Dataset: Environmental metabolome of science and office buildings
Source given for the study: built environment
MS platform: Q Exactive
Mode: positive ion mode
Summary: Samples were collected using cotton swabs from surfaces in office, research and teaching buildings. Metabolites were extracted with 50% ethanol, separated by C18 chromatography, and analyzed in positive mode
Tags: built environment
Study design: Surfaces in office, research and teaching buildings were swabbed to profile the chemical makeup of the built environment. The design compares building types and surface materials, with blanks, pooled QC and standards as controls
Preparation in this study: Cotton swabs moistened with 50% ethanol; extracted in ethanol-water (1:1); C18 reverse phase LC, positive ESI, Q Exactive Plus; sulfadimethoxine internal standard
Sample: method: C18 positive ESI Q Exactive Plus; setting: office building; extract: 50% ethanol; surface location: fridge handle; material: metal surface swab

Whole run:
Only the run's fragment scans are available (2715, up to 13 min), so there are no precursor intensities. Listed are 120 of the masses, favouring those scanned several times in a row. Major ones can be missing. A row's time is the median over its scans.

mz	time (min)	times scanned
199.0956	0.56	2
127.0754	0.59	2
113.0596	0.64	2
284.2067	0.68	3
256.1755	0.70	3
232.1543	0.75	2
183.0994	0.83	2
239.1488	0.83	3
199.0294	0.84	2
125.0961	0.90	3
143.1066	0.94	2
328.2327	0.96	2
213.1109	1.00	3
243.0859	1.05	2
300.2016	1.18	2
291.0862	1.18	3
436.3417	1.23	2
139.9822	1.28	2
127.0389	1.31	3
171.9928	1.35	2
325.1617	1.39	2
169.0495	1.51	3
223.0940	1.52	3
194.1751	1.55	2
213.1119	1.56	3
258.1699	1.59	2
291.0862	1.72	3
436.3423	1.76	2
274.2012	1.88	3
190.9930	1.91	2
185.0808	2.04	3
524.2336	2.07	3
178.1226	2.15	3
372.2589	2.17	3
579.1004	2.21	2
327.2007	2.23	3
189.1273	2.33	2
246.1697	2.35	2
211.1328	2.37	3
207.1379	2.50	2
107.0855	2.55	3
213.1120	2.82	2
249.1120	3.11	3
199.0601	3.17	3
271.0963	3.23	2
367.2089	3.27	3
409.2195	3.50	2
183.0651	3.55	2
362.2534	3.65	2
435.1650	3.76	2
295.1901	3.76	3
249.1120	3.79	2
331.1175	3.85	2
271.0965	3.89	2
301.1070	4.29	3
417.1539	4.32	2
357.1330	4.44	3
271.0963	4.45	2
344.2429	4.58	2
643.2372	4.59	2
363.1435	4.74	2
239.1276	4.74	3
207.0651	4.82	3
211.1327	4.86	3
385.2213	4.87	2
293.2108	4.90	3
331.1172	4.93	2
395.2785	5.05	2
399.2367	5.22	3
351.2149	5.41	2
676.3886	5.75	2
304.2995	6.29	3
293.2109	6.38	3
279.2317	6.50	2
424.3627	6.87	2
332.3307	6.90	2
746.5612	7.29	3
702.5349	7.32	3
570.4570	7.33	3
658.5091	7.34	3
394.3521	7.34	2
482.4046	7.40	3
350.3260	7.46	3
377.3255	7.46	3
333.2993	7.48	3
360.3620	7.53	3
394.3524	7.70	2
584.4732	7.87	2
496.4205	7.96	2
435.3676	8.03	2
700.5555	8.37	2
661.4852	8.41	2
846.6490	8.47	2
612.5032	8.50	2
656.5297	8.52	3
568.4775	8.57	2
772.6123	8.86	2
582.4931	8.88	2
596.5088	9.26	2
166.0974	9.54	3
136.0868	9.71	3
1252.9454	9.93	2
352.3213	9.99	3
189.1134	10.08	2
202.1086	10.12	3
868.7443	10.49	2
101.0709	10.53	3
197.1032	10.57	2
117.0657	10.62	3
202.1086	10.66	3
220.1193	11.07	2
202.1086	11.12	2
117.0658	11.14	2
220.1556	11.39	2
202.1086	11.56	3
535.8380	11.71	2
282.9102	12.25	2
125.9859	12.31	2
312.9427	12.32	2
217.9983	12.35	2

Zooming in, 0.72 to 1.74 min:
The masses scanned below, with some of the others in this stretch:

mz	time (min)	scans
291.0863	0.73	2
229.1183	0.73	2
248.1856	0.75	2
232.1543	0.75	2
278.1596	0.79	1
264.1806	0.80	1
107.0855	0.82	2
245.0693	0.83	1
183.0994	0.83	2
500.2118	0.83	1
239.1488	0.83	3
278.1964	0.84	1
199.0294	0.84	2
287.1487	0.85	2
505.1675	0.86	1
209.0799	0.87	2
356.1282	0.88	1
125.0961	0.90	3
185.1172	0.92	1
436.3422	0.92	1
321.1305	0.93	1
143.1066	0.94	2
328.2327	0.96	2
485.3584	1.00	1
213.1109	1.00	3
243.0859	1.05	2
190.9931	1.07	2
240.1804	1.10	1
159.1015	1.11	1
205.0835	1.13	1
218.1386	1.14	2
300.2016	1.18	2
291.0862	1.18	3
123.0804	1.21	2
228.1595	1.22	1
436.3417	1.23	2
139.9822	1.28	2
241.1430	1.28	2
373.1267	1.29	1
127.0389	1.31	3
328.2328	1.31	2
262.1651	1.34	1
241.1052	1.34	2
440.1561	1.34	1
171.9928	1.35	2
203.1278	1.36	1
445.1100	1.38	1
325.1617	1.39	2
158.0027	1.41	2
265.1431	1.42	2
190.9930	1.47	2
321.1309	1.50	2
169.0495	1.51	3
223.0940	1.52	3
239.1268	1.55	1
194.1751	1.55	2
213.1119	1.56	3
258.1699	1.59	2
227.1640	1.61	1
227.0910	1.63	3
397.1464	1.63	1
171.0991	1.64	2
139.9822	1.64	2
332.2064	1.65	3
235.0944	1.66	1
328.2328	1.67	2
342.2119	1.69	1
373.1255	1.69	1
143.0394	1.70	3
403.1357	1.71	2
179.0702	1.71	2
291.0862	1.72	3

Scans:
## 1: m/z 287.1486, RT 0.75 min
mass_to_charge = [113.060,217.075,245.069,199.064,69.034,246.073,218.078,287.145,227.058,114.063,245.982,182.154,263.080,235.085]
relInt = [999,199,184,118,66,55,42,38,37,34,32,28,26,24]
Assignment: Likely C=C(C)C(=O)OCCOCCOCCOC(=O)C(=C)C (C14H22O6, [M+H]+).
Assigned peaks:
- m/z 113.060 C6H9O2+ from *CCOC(=O)C(=C)C
- m/z 69.034 C4H5O+ from *C(=O)C(=C)C
Ranked candidates for C14H22O6 [M+H]+:
- C=C(C)C(=O)OCCOCCOCCOC(=O)C(=C)C (0.75)
- not listed (0.25)

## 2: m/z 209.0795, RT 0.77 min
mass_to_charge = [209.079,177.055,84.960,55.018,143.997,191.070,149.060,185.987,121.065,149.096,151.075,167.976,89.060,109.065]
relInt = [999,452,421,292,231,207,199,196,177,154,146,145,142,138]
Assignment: Mass differences fit H2O to 191.070. Small ions: 151.075 C9H11O2+, 149.096 C10H13O+, 121.065 C8H9O+, 109.065 C7H9O+, 89.060 C4H9O2+, 55.018 C3H3O+. Often a marker: 89.060 (polyethylene glycol unit); isomers are possible. Formula: undetermined. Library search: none.

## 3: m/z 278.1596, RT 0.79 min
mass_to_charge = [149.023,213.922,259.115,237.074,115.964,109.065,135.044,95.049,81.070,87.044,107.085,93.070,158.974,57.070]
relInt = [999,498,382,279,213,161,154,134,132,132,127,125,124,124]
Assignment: Tentative composition C12H24NO6+.
Assigned peaks:
- m/z 149.023 C8H5O3+
- m/z 135.044 C8H7O2+
- m/z 109.065 C7H9O+
- m/z 107.085 C8H11+
- m/z 95.049 C6H7O+
- m/z 93.070 C7H9+
- m/z 87.044 C4H7O2+
- m/z 81.070 C6H9+
- m/z 57.070 C4H9+

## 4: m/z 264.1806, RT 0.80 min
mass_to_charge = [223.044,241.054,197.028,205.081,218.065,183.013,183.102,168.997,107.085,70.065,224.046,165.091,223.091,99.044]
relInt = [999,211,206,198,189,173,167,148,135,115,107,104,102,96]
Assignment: The ion is C12H26NO5+. This scan alone may not settle the call. Some main peaks are unassigned, so the spectrum may be mixed.

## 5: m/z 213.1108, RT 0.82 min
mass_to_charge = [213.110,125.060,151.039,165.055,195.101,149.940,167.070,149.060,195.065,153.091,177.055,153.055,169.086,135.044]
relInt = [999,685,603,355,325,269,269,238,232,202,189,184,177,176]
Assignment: Mass differences fit H2O to 195.101, C2H4O2 to 153.091. Small ions: 169.086 C9H13O3+, 167.070 C9H11O3+, 153.055 C8H9O3+, 125.060 C7H9O2+. Formula: undetermined. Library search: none.

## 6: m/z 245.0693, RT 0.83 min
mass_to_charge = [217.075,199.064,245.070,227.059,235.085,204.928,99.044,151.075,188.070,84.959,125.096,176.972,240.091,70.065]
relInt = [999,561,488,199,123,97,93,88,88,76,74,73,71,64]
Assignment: Reads as metal adduct ion. This scan alone may not settle the call.

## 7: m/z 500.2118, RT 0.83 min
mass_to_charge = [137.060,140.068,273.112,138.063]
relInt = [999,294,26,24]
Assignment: Likely formula C23H30O11 ([M+NH4]+, ion C23H34NO11+).
Assigned peaks:
- m/z 137.060 C8H9O2+
Ranked candidates for C23H30O11 [M+NH4]+:
- Hovetrichoside A, COc1cc(C(CO)C(OC2OC(CO)C(O)C(O)C2O)c2ccc(O)c(OC)c2)ccc1O (0.12)
- COc1cc(C(CO)C(O)c2ccc(OC3OC(CO)C(O)C(O)C3O)c(OC)c2)ccc1O (0.11)
- not listed (0.77)

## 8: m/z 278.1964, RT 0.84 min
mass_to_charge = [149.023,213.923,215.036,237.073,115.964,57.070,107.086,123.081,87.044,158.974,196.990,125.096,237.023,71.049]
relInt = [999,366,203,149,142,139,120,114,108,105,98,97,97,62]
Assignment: Small ions: 87.044 C4H7O2+, 71.049 C4H7O+, 57.070 C4H9+. Formula: undetermined. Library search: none.

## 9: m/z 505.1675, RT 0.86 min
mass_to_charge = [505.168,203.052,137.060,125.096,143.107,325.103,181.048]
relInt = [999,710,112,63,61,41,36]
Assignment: Elutes with scan 7, and together they fit one molecule, C23H30O11, as [M+NH4]+ there and [M+Na]+ here. Tentatively Hovetrichoside A, COc1cc(C(CO)C(OC2OC(CO)C(O)C(O)C2O)c2ccc(O)c(OC)c2)ccc1O or a related isomer (C23H30O11, [M+Na]+).
Assigned peaks:
- m/z 505.168 precursor
- m/z 203.052 C6H12NaO6+
- m/z 143.107 C8H15O2+
- m/z 137.060 C8H9O2+
- m/z 125.096 C8H13O+
Ranked candidates for C23H30O11 [M+Na]+:
- Hovetrichoside A, COc1cc(C(CO)C(OC2OC(CO)C(O)C(O)C2O)c2ccc(O)c(OC)c2)ccc1O (0.12)
- not listed (0.88)

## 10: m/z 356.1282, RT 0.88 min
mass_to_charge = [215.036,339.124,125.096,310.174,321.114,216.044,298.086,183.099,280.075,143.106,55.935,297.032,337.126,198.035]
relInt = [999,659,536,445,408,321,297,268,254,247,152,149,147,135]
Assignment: Likely iron adduct ion: FeC16H28O5+.

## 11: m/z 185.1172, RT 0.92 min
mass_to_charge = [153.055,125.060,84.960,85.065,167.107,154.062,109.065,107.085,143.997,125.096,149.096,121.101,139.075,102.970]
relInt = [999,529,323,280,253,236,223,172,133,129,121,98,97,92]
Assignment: Likely formula C10H16O3 ([M+H]+, ion C10H17O3+).
Assigned peaks:
- m/z 167.107 C10H15O2+ (H2O lost)
- m/z 149.096 C10H13O+ (2 H2O lost)
- m/z 139.075 C8H11O2+ (C2H6O lost)
- m/z 125.096 C8H13O+ (C2H4O2 lost)
- m/z 125.060 C7H9O2+ (C3H8O lost)
- m/z 121.101 C9H13+ (CH2O2 + H2O lost)
- m/z 109.065 C7H9O+ (C3H8O2 lost)
- m/z 107.085 C8H11+ (C2H6O3 lost)
- m/z 85.065 C5H9O+

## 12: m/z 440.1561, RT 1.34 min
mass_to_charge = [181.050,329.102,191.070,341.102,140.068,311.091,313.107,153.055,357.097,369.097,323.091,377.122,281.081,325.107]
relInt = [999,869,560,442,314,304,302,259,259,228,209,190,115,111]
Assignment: Tentatively Plicatic acid, COc1cc2c(cc1O)C(c1cc(O)c(O)c(OC)c1)C(O)(C(=O)O)C(O)(CO)C2 or a related isomer (C20H22O10, [M+NH4]+).
Assigned peaks:
- m/z 377.122 C19H21O8+ (CH5NO2 lost)
- m/z 369.097 C20H17O7+
- m/z 357.097 C19H17O7+
- m/z 341.102 C19H17O6+
- m/z 329.102 C18H17O6+
- m/z 325.107 C19H17O5+
- m/z 323.091 C19H15O5+
- m/z 313.107 C18H17O5+
- m/z 311.091 C18H15O5+
- m/z 281.081 C17H13O4+
- m/z 191.070 C11H11O3+
- m/z 181.050 C9H9O4+
- m/z 153.055 C8H9O3+
Ranked candidates for C20H22O10 [M+NH4]+:
- Plicatic acid, COc1cc2c(cc1O)C(c1cc(O)c(O)c(OC)c1)C(O)(C(=O)O)C(O)(CO)C2 (0.18)
- COc1cc2c(cc1O)C(c1cc(O)c(O)c(OC)c1)C(O)(C(=O)O)C(CO)C2O (0.11)
- not listed (0.71)

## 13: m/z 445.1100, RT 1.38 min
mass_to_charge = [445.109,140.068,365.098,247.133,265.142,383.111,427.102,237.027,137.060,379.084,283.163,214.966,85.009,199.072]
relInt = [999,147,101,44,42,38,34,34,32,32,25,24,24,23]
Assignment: Elutes with scan 12, and the two masses fit one molecule, C20H22O10, as [M+NH4]+ there and [M+Na]+ here. The ion is then C20H22NaO10+.

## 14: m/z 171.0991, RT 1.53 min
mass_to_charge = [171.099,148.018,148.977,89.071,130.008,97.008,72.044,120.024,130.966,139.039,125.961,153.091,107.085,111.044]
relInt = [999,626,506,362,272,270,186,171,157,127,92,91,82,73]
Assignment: Small ions: 111.044 C6H7O2+. Formula: undetermined. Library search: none.

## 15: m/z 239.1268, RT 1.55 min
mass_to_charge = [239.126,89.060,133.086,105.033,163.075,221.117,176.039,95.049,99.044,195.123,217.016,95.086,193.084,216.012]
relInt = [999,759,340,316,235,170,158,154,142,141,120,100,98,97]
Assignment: Mass differences fit H2O to 221.117, C2H6O to 193.084. Ranked ion formulas (unconfirmed): C13H19O4+ 0.79. Top candidate: [M+H]+ of C13H18O4. Under C13H19O4+: fragment formulas: 221.117 C13H17O3+, 163.075 C10H11O2+, 133.086 C6H13O3+, 105.033 C7H5O+, 99.044 C5H7O2+, 95.086 C7H11+, 95.049 C6H7O+, 89.060 C4H9O2+. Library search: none.

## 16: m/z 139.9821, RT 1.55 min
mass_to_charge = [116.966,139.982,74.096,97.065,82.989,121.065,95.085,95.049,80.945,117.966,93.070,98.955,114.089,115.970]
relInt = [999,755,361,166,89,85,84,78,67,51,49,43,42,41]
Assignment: Formula: undetermined. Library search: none.

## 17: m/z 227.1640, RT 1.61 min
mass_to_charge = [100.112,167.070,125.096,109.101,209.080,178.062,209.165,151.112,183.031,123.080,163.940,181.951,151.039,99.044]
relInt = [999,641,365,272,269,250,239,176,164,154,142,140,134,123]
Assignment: Likely formula C13H22O3 ([M+H]+, ion C13H23O3+). Some main peaks are unassigned, so the spectrum may be mixed.

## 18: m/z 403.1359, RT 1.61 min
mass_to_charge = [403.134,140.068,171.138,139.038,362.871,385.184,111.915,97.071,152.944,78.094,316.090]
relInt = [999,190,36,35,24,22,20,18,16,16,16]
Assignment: Tentative composition C19H24NaO8+. This scan alone may not settle the call.

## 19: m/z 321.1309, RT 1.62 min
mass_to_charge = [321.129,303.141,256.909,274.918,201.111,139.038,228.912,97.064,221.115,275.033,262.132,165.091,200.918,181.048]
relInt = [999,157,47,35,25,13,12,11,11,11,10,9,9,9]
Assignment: Tentative composition C12H26KO7+. This ion alone may not settle the call.

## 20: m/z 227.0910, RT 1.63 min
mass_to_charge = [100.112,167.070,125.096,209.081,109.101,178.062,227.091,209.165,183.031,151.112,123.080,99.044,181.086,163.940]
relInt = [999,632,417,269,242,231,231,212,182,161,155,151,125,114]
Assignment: Likely formula C11H14O5 ([M+H]+, ion C11H15O5+).
Assigned peaks:
- m/z 227.091 precursor
- m/z 209.081 C11H13O4+ (H2O lost)
- m/z 181.086 C10H13O3+ (CH2O2 lost)
- m/z 178.062 C10H10O3+•
- m/z 167.070 C9H11O3+ (C2H4O2 lost)
- m/z 125.096 C8H13O+
- m/z 123.080 C8H11O+
- m/z 109.101 C8H13+
- m/z 99.044 C5H7O2+

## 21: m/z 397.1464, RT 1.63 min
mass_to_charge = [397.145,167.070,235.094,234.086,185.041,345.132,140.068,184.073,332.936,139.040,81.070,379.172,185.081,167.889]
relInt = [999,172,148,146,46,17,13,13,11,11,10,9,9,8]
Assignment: Tentatively Dihydrosyringin, COc1cc(CCCO)cc(OC)c1OC1OC(CO)C(O)C(O)C1O or a related isomer (C17H26O9, [M+Na]+).
Assigned peaks:
- m/z 397.145 precursor
- m/z 235.094 C11H16NaO4+
- m/z 234.086 C11H15NaO4+•
- m/z 185.081 C9H13O4+
- m/z 185.041 C6H10NaO5+
- m/z 167.070 C9H11O3+
- m/z 139.040 C7H7O3+
- m/z 81.070 C6H9+
Ranked candidates for C17H26O9 [M+Na]+:
- Dihydrosyringin, COc1cc(CCCO)cc(OC)c1OC1OC(CO)C(O)C(O)C1O (0.41)
- not listed (0.59)

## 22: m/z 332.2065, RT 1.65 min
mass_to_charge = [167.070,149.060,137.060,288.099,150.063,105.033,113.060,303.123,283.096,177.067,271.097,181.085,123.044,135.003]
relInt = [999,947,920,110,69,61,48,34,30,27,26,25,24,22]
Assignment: Likely formula C16H26O6 ([M+NH4]+, ion C16H30NO6+). This scan alone may not settle the call.
Assigned peaks:
- m/z 167.070 C9H11O3+
- m/z 149.060 C9H9O2+
- m/z 137.060 C8H9O2+
- m/z 113.060 C6H9O2+
- m/z 105.033 C7H5O+

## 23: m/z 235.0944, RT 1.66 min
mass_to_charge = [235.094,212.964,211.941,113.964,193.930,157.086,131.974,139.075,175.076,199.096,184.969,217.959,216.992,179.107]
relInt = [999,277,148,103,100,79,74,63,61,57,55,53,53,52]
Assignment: Tentative composition C11H16NaO4+.

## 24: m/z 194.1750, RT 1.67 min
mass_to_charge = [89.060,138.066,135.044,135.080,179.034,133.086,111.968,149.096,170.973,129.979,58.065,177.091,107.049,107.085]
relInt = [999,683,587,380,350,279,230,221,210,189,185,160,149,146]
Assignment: Formula: undetermined. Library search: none.

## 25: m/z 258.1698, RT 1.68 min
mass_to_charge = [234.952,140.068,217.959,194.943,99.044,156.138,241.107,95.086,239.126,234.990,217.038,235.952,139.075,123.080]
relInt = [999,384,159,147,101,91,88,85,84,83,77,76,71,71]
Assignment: Tentative composition C13H24NO4+. Some main peaks are unassigned, so the spectrum may be mixed.

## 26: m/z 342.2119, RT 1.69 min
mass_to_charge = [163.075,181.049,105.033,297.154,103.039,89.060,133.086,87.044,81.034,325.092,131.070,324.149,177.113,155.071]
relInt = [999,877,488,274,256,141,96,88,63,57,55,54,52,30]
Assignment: Likely formula C14H28O8 ([M+NH4]+, ion C14H32NO8+). This scan alone may not settle the call.
Assigned peaks:
- m/z 297.154 C12H25O8+ (C2H7N lost)
- m/z 181.049 C9H9O4+
- m/z 177.113 C8H17O4+
- m/z 163.075 C10H11O2+
- m/z 133.086 C6H13O3+
- m/z 131.070 C6H11O3+
- m/z 105.033 C7H5O+
- m/z 103.039 C4H7O3+
- m/z 89.060 C4H9O2+
- m/z 87.044 C4H7O2+
- m/z 81.034 C5H5O+
Ranked candidates for C14H28O8 [M+NH4]+:
- CCOC(=O)COCCOCCOCCOCCOCCO (0.10)
- not listed (0.90)

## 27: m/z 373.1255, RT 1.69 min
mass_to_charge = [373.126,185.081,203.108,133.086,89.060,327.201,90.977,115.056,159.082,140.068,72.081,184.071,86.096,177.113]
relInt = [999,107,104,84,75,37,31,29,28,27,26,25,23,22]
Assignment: Small ions: 133.086 C6H13O3+, 89.060 C4H9O2+, 86.096 C5H12N+, 72.081 C4H10N+. Often a marker: 133.086 (polyethylene glycol unit), 89.060 (polyethylene glycol unit); isomers are possible. Formula: undetermined. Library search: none.

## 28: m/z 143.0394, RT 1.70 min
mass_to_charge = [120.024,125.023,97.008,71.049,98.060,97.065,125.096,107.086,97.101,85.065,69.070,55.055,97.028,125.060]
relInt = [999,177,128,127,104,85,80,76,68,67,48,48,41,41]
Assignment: Small ions: 98.060 C5H8NO+, 97.065 C6H9O+, 71.049 C4H7O+. Formula: undetermined. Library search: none.

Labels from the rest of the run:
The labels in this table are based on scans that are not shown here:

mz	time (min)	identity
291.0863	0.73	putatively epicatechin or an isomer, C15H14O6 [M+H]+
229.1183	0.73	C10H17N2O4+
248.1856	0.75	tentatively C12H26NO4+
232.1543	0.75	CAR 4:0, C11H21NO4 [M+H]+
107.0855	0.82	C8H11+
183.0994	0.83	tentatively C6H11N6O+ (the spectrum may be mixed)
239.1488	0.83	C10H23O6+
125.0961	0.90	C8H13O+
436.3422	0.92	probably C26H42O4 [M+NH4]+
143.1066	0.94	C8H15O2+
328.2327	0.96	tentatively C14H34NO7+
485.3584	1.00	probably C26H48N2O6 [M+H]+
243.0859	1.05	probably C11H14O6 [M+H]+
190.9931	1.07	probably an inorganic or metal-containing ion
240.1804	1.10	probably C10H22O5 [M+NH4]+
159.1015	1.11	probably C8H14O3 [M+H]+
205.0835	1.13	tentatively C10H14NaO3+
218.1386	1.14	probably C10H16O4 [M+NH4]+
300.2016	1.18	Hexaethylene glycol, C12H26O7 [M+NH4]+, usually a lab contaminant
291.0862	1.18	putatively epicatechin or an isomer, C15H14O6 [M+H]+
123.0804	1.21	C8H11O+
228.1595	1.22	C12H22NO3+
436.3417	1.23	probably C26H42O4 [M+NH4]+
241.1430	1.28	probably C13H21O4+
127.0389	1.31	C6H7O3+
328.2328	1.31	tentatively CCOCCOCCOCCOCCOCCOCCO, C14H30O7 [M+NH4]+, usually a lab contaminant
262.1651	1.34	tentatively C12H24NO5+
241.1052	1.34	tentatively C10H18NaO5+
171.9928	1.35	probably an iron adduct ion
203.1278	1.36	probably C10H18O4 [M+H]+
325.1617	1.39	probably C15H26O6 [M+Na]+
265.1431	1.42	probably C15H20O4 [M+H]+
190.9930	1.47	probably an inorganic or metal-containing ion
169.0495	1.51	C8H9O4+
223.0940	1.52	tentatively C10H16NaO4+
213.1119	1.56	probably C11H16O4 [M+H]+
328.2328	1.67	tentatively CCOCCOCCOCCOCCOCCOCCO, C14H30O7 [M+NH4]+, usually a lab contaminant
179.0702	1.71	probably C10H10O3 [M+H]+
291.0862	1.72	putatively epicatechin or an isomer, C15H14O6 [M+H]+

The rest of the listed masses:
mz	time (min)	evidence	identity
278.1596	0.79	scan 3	tentatively C12H24NO6+
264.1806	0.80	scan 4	probably C12H26NO5+ (the spectrum may be mixed)
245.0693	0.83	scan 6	probably a metal adduct ion
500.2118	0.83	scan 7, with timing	probably [M+NH4]+ of the molecule that gives 505.1675 (tentatively Hovetrichoside A or an isomer)
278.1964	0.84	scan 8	not assigned
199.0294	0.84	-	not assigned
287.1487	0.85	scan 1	likely C=C(C)C(=O)OCCOCCOCCOC(=O)C(=C)C, C14H22O6 [M+H]+, usually a lab contaminant
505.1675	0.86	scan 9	tentatively Hovetrichoside A or an isomer, C23H30O11 [M+Na]+
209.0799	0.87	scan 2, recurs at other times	not assigned (perhaps background, or a peak's tail)
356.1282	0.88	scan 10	probably an iron adduct ion
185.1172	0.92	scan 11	probably C10H16O3 [M+H]+
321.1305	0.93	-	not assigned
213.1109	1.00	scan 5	not assigned
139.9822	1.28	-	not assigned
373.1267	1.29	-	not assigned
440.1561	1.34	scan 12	tentatively Plicatic acid or an isomer, C20H22O10 [M+NH4]+
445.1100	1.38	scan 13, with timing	probably [M+Na]+ of the molecule that gives 440.1561 (tentatively Plicatic acid or an isomer)
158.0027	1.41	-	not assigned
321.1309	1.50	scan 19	tentatively C12H26KO7+
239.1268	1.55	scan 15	not assigned
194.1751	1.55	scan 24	not assigned
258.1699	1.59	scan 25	tentatively C13H24NO4+ (the spectrum may be mixed)
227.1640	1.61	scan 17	probably C13H22O3 [M+H]+ (the spectrum may be mixed)
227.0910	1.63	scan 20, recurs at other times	probably C11H14O5 [M+H]+ (perhaps background, or a peak's tail)
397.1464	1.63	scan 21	tentatively Dihydrosyringin or an isomer, C17H26O9 [M+Na]+
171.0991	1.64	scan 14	not assigned
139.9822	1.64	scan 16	not assigned
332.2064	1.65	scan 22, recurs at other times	probably C16H26O6 [M+NH4]+ (perhaps background, or a peak's tail)
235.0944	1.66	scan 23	tentatively C11H16NaO4+
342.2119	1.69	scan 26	probably C14H28O8 [M+NH4]+
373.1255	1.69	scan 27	not assigned
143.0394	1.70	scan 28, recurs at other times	not assigned (perhaps background, or a peak's tail)
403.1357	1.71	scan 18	tentatively C19H24NaO8+

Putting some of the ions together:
- At 0.86 min, 2 masses probably come from one molecule, tentatively Hovetrichoside A or an isomer (C23H30O11): 505.1675 [M+Na]+ and 500.2118 [M+NH4]+.
- At 1.34 min, 2 masses probably come from one molecule, tentatively Plicatic acid or an isomer (C20H22O10): 440.1561 [M+NH4]+ and 445.1100 [M+Na]+.